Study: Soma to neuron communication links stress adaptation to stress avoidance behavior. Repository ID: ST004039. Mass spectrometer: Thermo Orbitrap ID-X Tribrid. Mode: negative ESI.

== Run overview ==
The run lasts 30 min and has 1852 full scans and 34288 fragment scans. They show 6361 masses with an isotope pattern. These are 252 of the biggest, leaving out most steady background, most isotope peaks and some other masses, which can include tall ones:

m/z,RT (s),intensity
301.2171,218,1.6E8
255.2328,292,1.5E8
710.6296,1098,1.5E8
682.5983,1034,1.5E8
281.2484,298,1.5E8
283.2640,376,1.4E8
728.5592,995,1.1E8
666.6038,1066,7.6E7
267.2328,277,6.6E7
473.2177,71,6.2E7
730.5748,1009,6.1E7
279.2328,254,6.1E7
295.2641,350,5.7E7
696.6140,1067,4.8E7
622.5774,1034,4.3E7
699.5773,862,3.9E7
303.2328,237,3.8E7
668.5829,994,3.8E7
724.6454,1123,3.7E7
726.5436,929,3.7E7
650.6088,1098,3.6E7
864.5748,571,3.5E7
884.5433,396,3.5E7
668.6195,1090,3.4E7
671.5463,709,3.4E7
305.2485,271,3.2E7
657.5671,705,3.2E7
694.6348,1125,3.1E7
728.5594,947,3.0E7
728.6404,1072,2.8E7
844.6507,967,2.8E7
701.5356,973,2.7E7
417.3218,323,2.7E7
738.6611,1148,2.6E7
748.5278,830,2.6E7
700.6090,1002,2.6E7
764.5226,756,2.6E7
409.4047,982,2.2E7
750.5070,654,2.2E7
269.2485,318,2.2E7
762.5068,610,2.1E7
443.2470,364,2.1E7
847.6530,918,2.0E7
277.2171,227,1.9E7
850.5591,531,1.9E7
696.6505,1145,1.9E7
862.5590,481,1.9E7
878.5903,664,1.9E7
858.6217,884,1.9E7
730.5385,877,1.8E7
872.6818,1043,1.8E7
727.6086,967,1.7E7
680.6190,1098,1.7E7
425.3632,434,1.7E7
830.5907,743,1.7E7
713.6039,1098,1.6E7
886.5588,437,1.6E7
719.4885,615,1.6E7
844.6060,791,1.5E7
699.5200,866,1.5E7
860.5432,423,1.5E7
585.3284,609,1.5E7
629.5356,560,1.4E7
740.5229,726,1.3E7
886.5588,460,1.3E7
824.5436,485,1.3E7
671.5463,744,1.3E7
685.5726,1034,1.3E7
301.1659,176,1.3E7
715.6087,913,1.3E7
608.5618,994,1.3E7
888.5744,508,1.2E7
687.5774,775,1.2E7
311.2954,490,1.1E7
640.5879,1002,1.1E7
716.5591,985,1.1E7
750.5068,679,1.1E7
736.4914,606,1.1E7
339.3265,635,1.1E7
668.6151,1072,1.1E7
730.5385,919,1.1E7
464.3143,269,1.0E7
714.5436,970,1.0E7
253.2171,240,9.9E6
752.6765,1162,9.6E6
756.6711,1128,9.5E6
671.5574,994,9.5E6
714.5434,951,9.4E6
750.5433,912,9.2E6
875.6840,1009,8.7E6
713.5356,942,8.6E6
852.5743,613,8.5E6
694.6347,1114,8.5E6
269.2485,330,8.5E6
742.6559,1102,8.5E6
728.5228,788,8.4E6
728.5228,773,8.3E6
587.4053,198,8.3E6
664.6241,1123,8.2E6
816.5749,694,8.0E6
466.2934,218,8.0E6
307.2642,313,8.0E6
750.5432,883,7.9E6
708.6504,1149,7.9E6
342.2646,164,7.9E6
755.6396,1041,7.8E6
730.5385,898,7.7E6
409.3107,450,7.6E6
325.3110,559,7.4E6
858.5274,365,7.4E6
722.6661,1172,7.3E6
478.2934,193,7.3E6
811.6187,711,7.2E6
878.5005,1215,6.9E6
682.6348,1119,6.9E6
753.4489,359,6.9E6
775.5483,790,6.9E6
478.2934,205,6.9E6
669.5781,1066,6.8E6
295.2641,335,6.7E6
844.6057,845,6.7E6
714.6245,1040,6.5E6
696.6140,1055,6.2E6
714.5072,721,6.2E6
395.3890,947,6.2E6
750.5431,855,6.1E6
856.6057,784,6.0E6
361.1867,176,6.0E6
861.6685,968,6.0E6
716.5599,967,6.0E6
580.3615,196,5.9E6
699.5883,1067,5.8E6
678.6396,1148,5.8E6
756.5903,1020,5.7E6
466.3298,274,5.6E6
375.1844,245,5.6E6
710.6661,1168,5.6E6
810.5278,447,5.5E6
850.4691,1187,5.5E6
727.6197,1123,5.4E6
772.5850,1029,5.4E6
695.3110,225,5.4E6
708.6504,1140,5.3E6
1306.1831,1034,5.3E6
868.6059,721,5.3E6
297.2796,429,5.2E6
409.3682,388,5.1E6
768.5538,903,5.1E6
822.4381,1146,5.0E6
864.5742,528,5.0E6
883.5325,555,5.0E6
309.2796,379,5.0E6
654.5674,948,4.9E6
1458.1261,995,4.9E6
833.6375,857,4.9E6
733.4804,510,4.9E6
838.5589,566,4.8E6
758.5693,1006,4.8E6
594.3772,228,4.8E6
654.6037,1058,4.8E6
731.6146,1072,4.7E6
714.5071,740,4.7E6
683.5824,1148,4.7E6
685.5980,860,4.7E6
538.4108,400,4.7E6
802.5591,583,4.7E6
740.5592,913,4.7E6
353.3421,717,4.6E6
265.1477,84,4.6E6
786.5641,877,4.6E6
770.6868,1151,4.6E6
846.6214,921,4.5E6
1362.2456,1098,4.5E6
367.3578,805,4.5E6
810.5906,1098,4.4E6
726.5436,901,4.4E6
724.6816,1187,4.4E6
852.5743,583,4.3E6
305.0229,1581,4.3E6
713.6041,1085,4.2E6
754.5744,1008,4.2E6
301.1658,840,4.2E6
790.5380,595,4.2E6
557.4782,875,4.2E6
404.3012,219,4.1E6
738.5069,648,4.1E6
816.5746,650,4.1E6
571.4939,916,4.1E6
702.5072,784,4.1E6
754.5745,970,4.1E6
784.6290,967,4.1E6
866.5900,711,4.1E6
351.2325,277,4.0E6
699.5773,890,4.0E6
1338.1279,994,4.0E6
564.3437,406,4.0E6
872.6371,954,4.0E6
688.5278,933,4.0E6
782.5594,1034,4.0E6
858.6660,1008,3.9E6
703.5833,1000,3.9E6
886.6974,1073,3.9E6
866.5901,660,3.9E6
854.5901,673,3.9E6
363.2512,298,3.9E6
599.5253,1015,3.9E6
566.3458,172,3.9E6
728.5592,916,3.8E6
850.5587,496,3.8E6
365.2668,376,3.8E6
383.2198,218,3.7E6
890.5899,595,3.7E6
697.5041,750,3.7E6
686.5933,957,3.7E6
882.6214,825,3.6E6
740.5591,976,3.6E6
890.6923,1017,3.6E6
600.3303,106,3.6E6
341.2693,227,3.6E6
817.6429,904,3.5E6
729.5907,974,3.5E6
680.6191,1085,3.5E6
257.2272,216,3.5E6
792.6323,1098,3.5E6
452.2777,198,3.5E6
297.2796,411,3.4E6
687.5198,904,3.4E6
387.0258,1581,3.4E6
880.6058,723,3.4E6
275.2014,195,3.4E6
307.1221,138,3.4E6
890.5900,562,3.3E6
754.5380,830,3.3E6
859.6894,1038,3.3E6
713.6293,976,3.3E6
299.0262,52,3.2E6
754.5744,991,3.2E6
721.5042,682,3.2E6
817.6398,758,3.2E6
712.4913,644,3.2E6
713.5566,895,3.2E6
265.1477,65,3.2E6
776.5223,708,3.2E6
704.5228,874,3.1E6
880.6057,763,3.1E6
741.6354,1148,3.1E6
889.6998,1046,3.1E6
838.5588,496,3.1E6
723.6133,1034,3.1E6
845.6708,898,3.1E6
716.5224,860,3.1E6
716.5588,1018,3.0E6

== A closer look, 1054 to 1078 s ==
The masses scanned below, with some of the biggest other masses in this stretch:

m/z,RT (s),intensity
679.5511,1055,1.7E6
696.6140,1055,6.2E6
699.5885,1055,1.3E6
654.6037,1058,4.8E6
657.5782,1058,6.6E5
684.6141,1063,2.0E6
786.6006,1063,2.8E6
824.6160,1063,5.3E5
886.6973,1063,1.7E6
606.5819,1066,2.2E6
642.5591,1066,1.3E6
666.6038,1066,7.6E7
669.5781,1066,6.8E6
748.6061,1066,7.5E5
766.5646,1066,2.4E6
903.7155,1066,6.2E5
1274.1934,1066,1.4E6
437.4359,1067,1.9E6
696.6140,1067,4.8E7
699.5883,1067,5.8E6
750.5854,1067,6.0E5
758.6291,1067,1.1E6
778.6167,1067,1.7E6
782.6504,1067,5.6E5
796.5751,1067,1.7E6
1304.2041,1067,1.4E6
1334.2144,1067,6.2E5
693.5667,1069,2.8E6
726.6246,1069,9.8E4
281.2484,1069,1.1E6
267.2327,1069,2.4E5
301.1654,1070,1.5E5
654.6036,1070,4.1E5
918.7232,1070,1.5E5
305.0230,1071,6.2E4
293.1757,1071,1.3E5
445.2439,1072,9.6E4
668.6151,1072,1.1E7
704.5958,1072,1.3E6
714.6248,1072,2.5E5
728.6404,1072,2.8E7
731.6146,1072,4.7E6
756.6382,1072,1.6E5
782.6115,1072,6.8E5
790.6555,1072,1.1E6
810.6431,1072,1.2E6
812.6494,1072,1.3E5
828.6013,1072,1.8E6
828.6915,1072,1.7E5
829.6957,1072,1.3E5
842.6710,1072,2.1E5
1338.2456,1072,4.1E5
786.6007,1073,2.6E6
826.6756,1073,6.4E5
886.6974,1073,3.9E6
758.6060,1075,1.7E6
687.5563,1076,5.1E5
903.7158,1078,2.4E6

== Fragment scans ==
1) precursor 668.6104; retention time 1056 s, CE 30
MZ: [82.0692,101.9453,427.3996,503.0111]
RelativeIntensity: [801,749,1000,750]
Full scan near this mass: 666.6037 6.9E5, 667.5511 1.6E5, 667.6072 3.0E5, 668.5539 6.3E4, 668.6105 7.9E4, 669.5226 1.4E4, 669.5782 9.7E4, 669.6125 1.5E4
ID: Best ion formula, uncertain: C41H80NO5-. The selected precursor is its M+2 isotope peak.

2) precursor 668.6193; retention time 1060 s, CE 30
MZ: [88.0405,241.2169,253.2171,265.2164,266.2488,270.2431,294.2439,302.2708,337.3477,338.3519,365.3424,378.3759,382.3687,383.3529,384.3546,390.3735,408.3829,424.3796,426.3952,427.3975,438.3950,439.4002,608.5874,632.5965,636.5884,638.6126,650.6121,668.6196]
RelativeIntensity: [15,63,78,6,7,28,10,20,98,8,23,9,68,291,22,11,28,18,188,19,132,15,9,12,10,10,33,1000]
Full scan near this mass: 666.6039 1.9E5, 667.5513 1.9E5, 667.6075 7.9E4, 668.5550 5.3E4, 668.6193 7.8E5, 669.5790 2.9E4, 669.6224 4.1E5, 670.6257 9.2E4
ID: The ion is C41H82NO5-. Estimated probability 1.00. Likely class: Sphingolipids.
Peak assignments: 668.6196 = C41H82NO5- precursor | 438.3950 = C27H52NO3- | 426.3952 = C26H52NO3- | 424.3796 = C26H50NO3- | 383.3529 = C24H47O3- | 382.3687 = C24H48NO2- | 365.3424 = C24H45O2- | 337.3477 = C23H45O- | 302.2708 = C17H36NO3- | 270.2431 = C16H32NO2- | 253.2171 = C16H29O2- | 241.2169 = C15H29O2- | 88.0405 = C3H6NO2-

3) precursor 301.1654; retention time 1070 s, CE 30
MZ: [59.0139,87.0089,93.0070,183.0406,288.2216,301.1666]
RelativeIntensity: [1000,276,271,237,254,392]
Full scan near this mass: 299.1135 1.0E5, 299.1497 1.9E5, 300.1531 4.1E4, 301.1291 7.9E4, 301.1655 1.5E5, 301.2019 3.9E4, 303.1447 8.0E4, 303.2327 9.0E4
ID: The ion is C15H25O6-. Estimated probability 0.97.
Peak assignments: 301.1666 = C15H25O6- precursor | 87.0089 = C3H3O3- | 59.0139 = C2H3O2-

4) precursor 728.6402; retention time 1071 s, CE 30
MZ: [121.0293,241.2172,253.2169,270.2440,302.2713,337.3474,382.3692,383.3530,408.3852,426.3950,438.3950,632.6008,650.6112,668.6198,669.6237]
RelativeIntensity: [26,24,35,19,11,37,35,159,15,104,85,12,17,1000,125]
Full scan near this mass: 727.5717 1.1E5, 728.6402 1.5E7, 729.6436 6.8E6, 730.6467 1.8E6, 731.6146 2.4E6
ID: C43H86NO7-; most likely C41H83NO5 as [M+CH3COO]-. No structure assigned. Estimated probability 0.99. Likely class: Sphingolipids.
Peak assignments: 668.6198 = C41H82NO5- loss of C2H4O2 | 438.3950 = C27H52NO3- | 426.3950 = C26H52NO3- | 383.3530 = C24H47O3-

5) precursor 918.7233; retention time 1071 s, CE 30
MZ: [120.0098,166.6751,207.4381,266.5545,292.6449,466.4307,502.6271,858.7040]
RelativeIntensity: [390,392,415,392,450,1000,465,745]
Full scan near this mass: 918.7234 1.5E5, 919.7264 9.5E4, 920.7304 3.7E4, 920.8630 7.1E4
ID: Best ion formula, uncertain: C51H100NO12-.

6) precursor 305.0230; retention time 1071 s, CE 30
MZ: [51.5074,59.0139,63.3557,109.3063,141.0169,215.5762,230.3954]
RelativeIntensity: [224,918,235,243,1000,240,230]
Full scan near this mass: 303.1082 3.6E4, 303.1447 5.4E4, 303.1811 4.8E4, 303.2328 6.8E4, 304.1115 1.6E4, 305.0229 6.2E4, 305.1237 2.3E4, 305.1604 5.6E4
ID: Likely salt cluster ion: C8H12O8Na3-. Estimated probability 0.97. The spectrum may be mixed.

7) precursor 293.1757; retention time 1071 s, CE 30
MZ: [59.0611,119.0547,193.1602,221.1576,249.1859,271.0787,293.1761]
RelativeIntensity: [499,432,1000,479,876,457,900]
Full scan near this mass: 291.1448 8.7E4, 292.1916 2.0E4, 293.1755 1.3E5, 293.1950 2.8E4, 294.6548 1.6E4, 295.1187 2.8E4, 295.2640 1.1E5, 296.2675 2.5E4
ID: Best ion formula, uncertain: C17H25O4-. Estimated probability 0.78.
Peak assignments: 293.1761 = C17H25O4- precursor | 249.1859 = C16H25O2- loss of CO2 | 193.1602 = C13H21O-

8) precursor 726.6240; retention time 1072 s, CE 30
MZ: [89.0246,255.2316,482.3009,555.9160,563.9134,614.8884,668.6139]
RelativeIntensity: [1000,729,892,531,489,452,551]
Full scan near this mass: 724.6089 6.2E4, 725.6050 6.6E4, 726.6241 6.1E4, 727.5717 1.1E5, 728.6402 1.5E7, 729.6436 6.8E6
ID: The ion is C43H84NO7-. This ion alone may not settle the call.

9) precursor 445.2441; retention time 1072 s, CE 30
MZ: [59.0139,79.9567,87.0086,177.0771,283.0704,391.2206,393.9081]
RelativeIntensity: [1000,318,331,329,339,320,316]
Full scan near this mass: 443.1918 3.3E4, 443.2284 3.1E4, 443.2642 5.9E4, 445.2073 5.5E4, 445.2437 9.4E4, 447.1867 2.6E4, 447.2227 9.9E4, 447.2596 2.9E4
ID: Best ion formula, uncertain: C22H37O9-. A better scan would help confirm this. Estimated probability 0.89.
Peak assignments: 177.0771 = C7H13O5- | 87.0086 = C3H3O3- | 59.0139 = C2H3O2-

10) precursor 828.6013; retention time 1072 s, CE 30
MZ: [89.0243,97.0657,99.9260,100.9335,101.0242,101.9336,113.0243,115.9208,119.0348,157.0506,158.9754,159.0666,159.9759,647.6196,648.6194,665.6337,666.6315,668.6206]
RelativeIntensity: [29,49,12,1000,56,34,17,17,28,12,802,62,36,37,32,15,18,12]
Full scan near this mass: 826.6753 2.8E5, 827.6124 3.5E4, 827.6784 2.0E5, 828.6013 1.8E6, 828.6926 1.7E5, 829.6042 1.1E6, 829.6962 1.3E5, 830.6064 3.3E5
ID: Unassigned.

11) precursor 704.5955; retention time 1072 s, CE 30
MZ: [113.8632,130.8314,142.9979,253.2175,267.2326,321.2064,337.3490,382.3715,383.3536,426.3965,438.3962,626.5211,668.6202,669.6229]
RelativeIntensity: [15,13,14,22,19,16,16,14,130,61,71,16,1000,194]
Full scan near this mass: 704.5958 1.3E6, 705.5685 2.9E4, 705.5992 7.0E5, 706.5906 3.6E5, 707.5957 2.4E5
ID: Elutes with scan 4, and the two masses fit one molecule, C41H83NO5, as [M+CH3COO]- there and [M+Cl]- here. [M+Cl]- of Cer 41:0;O4, C41H83NO5. Estimated probability 0.98.
Peak assignments: 668.6202 = C41H82NO5- loss of HCl | 383.3536 = C24H47O3-

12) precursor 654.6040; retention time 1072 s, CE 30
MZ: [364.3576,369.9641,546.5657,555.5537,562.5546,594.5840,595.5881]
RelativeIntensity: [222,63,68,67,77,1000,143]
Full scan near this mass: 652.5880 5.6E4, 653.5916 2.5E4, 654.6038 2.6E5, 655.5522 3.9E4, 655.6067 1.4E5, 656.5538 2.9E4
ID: The ion is C40H80NO5-. Estimated probability 1.00. Likely class: Sphingolipids.
Peak assignments: 594.5840 = C38H76NO3- loss of C2H4O2 | 364.3576 = C24H46NO-

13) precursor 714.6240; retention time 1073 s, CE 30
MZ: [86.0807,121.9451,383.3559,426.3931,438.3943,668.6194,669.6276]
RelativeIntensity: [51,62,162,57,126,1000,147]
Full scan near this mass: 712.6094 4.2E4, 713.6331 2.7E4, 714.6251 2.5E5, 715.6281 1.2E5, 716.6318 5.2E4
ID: Comes out with scan 11, and the two masses fit one molecule, C41H83NO5, as [M+Cl]- there and [M+HCOO]- here. So this ion is probably C42H84NO7-.
Peak assignments: 668.6194 = C41H82NO5- loss of CH2O2 | 438.3943 = C27H52NO3- | 383.3559 = C27H45N-•

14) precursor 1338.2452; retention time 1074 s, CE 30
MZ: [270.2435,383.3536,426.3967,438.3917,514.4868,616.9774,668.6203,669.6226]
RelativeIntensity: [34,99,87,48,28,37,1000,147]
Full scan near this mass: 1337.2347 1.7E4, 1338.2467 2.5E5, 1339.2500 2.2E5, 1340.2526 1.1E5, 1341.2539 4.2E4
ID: Comes out with scan 11, and together they fit one molecule, C41H83NO5, as [M+Cl]- there and [2M-H]- here. So this ion is probably C82H165N2O10-.

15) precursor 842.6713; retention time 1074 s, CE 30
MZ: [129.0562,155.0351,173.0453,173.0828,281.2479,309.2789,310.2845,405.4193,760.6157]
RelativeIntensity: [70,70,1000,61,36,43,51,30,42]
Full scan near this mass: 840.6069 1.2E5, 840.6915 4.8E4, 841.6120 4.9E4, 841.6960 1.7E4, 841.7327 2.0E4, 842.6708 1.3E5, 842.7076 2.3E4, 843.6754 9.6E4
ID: No annotation.

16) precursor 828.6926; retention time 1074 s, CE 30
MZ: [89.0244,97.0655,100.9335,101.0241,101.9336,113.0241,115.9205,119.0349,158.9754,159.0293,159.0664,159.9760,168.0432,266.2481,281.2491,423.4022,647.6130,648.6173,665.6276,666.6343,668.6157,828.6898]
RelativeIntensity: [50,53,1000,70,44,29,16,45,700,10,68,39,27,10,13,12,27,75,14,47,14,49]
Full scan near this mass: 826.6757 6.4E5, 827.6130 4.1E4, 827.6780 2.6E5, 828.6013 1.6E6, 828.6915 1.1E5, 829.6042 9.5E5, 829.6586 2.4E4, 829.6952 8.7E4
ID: Best ion formula, uncertain: C48H94NO9-. Some main peaks are unassigned, so the spectrum may be mixed. The spectrum may be mixed.

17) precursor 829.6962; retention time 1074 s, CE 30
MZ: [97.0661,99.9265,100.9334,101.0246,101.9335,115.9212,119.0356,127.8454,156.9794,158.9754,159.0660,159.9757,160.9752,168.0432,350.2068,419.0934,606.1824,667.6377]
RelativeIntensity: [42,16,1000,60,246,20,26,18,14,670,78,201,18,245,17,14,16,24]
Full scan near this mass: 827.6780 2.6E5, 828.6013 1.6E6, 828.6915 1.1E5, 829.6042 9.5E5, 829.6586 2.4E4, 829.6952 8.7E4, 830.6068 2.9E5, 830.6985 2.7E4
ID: Best ion formula, uncertain: C48H94NO9-. The selected precursor is its M+1 isotope peak. The spectrum may be mixed.

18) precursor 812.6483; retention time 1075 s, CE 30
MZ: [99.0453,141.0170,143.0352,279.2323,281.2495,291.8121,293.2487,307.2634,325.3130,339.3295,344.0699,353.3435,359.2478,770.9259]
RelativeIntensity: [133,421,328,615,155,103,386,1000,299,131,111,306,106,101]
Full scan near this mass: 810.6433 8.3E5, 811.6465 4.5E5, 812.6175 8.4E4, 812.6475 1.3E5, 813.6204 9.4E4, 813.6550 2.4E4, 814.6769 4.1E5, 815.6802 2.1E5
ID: Unassigned.

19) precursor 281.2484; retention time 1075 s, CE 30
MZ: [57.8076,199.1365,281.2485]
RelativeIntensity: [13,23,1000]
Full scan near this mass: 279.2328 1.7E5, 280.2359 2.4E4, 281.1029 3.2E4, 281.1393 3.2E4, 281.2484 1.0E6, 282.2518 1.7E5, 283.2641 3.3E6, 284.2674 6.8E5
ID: Best ion formula, uncertain: C18H33O2-. A better scan would help confirm this.

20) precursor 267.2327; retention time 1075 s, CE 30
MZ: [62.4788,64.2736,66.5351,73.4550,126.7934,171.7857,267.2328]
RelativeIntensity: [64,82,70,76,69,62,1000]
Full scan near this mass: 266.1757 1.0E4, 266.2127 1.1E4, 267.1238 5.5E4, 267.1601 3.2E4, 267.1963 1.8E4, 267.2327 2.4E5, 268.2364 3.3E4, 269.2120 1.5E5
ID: Best ion formula, uncertain: C17H31O2-. A better scan would help confirm this.

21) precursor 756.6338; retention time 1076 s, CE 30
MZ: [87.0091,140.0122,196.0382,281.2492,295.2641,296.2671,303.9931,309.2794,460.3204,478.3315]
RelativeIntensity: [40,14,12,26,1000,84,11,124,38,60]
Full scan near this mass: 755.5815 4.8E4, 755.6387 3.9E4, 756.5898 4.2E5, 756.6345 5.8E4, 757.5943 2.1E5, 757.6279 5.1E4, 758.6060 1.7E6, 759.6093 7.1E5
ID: Best ion formula, uncertain: C44H86NO8-. This ion alone may not settle the call. Estimated probability 0.54. The spectrum may be mixed.
Peak assignments: 309.2794 = C20H37O2- | 295.2641 = C19H35O2-

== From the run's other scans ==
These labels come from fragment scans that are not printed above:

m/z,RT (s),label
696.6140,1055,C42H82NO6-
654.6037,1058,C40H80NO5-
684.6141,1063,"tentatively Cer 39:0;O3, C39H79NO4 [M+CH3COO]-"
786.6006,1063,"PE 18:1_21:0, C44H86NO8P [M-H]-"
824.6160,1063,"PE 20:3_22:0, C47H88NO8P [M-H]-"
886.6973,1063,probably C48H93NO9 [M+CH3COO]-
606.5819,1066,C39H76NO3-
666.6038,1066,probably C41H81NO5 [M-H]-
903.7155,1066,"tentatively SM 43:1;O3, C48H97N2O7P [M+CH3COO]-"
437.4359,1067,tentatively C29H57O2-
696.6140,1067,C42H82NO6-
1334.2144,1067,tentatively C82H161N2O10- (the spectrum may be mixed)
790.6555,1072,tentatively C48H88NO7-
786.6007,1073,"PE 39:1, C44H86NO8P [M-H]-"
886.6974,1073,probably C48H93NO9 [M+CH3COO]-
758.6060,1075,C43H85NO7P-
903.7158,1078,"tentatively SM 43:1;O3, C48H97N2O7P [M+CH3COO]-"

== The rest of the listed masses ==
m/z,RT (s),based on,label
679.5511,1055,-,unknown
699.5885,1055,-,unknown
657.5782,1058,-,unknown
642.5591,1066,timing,probably [M+Cl]- of the molecule that gives 606.5819 (C39H77NO3)
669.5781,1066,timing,probably [M+NO3]- of the molecule that gives 606.5819 (C39H77NO3)
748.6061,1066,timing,probably [M-H+CH3COONa]- of the molecule that gives 666.6038 (C41H81NO5)
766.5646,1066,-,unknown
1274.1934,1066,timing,probably [2M-H]- of the molecule that gives 696.6140 (C40H79NO4)
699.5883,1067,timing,probably [M+NO3]- of the molecule that gives 696.6140 (C40H79NO4)
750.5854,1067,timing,probably [M+CF3COO]- of the molecule that gives 696.6140 (C40H79NO4)
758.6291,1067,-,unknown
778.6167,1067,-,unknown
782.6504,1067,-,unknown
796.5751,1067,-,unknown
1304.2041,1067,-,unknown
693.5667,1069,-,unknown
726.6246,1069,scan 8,probably C43H84NO7-
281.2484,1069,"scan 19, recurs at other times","tentatively C18H33O2- (perhaps background, or a peak's tail)"
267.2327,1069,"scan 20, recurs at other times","tentatively C17H31O2- (perhaps background, or a peak's tail)"
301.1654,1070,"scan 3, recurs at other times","C15H25O6- (perhaps background, or a peak's tail)"
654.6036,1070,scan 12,C40H80NO5-
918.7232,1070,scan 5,tentatively C51H100NO12-
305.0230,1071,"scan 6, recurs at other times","probably a salt cluster ion (perhaps background, or a peak's tail)"
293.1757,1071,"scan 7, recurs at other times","tentatively C17H25O4- (perhaps background, or a peak's tail)"
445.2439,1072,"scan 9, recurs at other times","tentatively C22H37O9- (perhaps background, or a peak's tail)"
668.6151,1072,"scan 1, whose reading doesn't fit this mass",unknown
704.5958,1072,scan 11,"Cer 41:0;O4, C41H83NO5 [M+Cl]-"
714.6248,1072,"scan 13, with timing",probably [M+HCOO]- of the molecule that gives 704.5958 (Cer 41:0;O4)
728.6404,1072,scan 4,probably C41H83NO5 [M+CH3COO]-
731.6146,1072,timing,probably [M+NO3]- of the molecule that gives 704.5958 (Cer 41:0;O4)
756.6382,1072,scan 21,tentatively C44H86NO8- (the spectrum may be mixed)
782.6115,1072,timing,probably [M+CF3COO]- of the molecule that gives 704.5958 (Cer 41:0;O4)
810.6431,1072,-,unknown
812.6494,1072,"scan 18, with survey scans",probably an isotope peak of 810.6431
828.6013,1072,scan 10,unknown
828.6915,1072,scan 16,tentatively C48H94NO9- (the spectrum may be mixed)
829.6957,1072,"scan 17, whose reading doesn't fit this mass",unknown
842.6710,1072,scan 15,unknown
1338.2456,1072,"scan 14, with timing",probably [2M-H]- of the molecule that gives 704.5958 (Cer 41:0;O4)
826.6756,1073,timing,probably [M-H]- of the molecule that gives 886.6974 (C48H93NO9)
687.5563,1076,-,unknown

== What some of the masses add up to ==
- At 1066 s, 2 masses probably come from one molecule, C41H81NO5: 666.6038 [M-H]- and 748.6061 [M-H+CH3COONa]-.
- At 1066 s, 3 masses probably come from one molecule, C39H77NO3: 606.5819 [M-H]-, 642.5591 [M+Cl]- and 669.5781 [M+NO3]-.
- At 1067 s, 4 masses probably come from one molecule, C40H79NO4: 696.6140 [M+CH3COO]-, 699.5883 [M+NO3]-, 750.5854 [M+CF3COO]- and 1274.1934 [2M-H]-.
- At 1072 s, 5 masses probably come from one molecule, Cer 41:0;O4 (C41H83NO5): 704.5958 [M+Cl]-, 714.6248 [M+HCOO]-, 731.6146 [M+NO3]-, 782.6115 [M+CF3COO]- and 1338.2456 [2M-H]-.
- At 1073 s, 2 masses probably come from one molecule, C48H93NO9: 886.6974 [M+CH3COO]- and 826.6756 [M-H]-.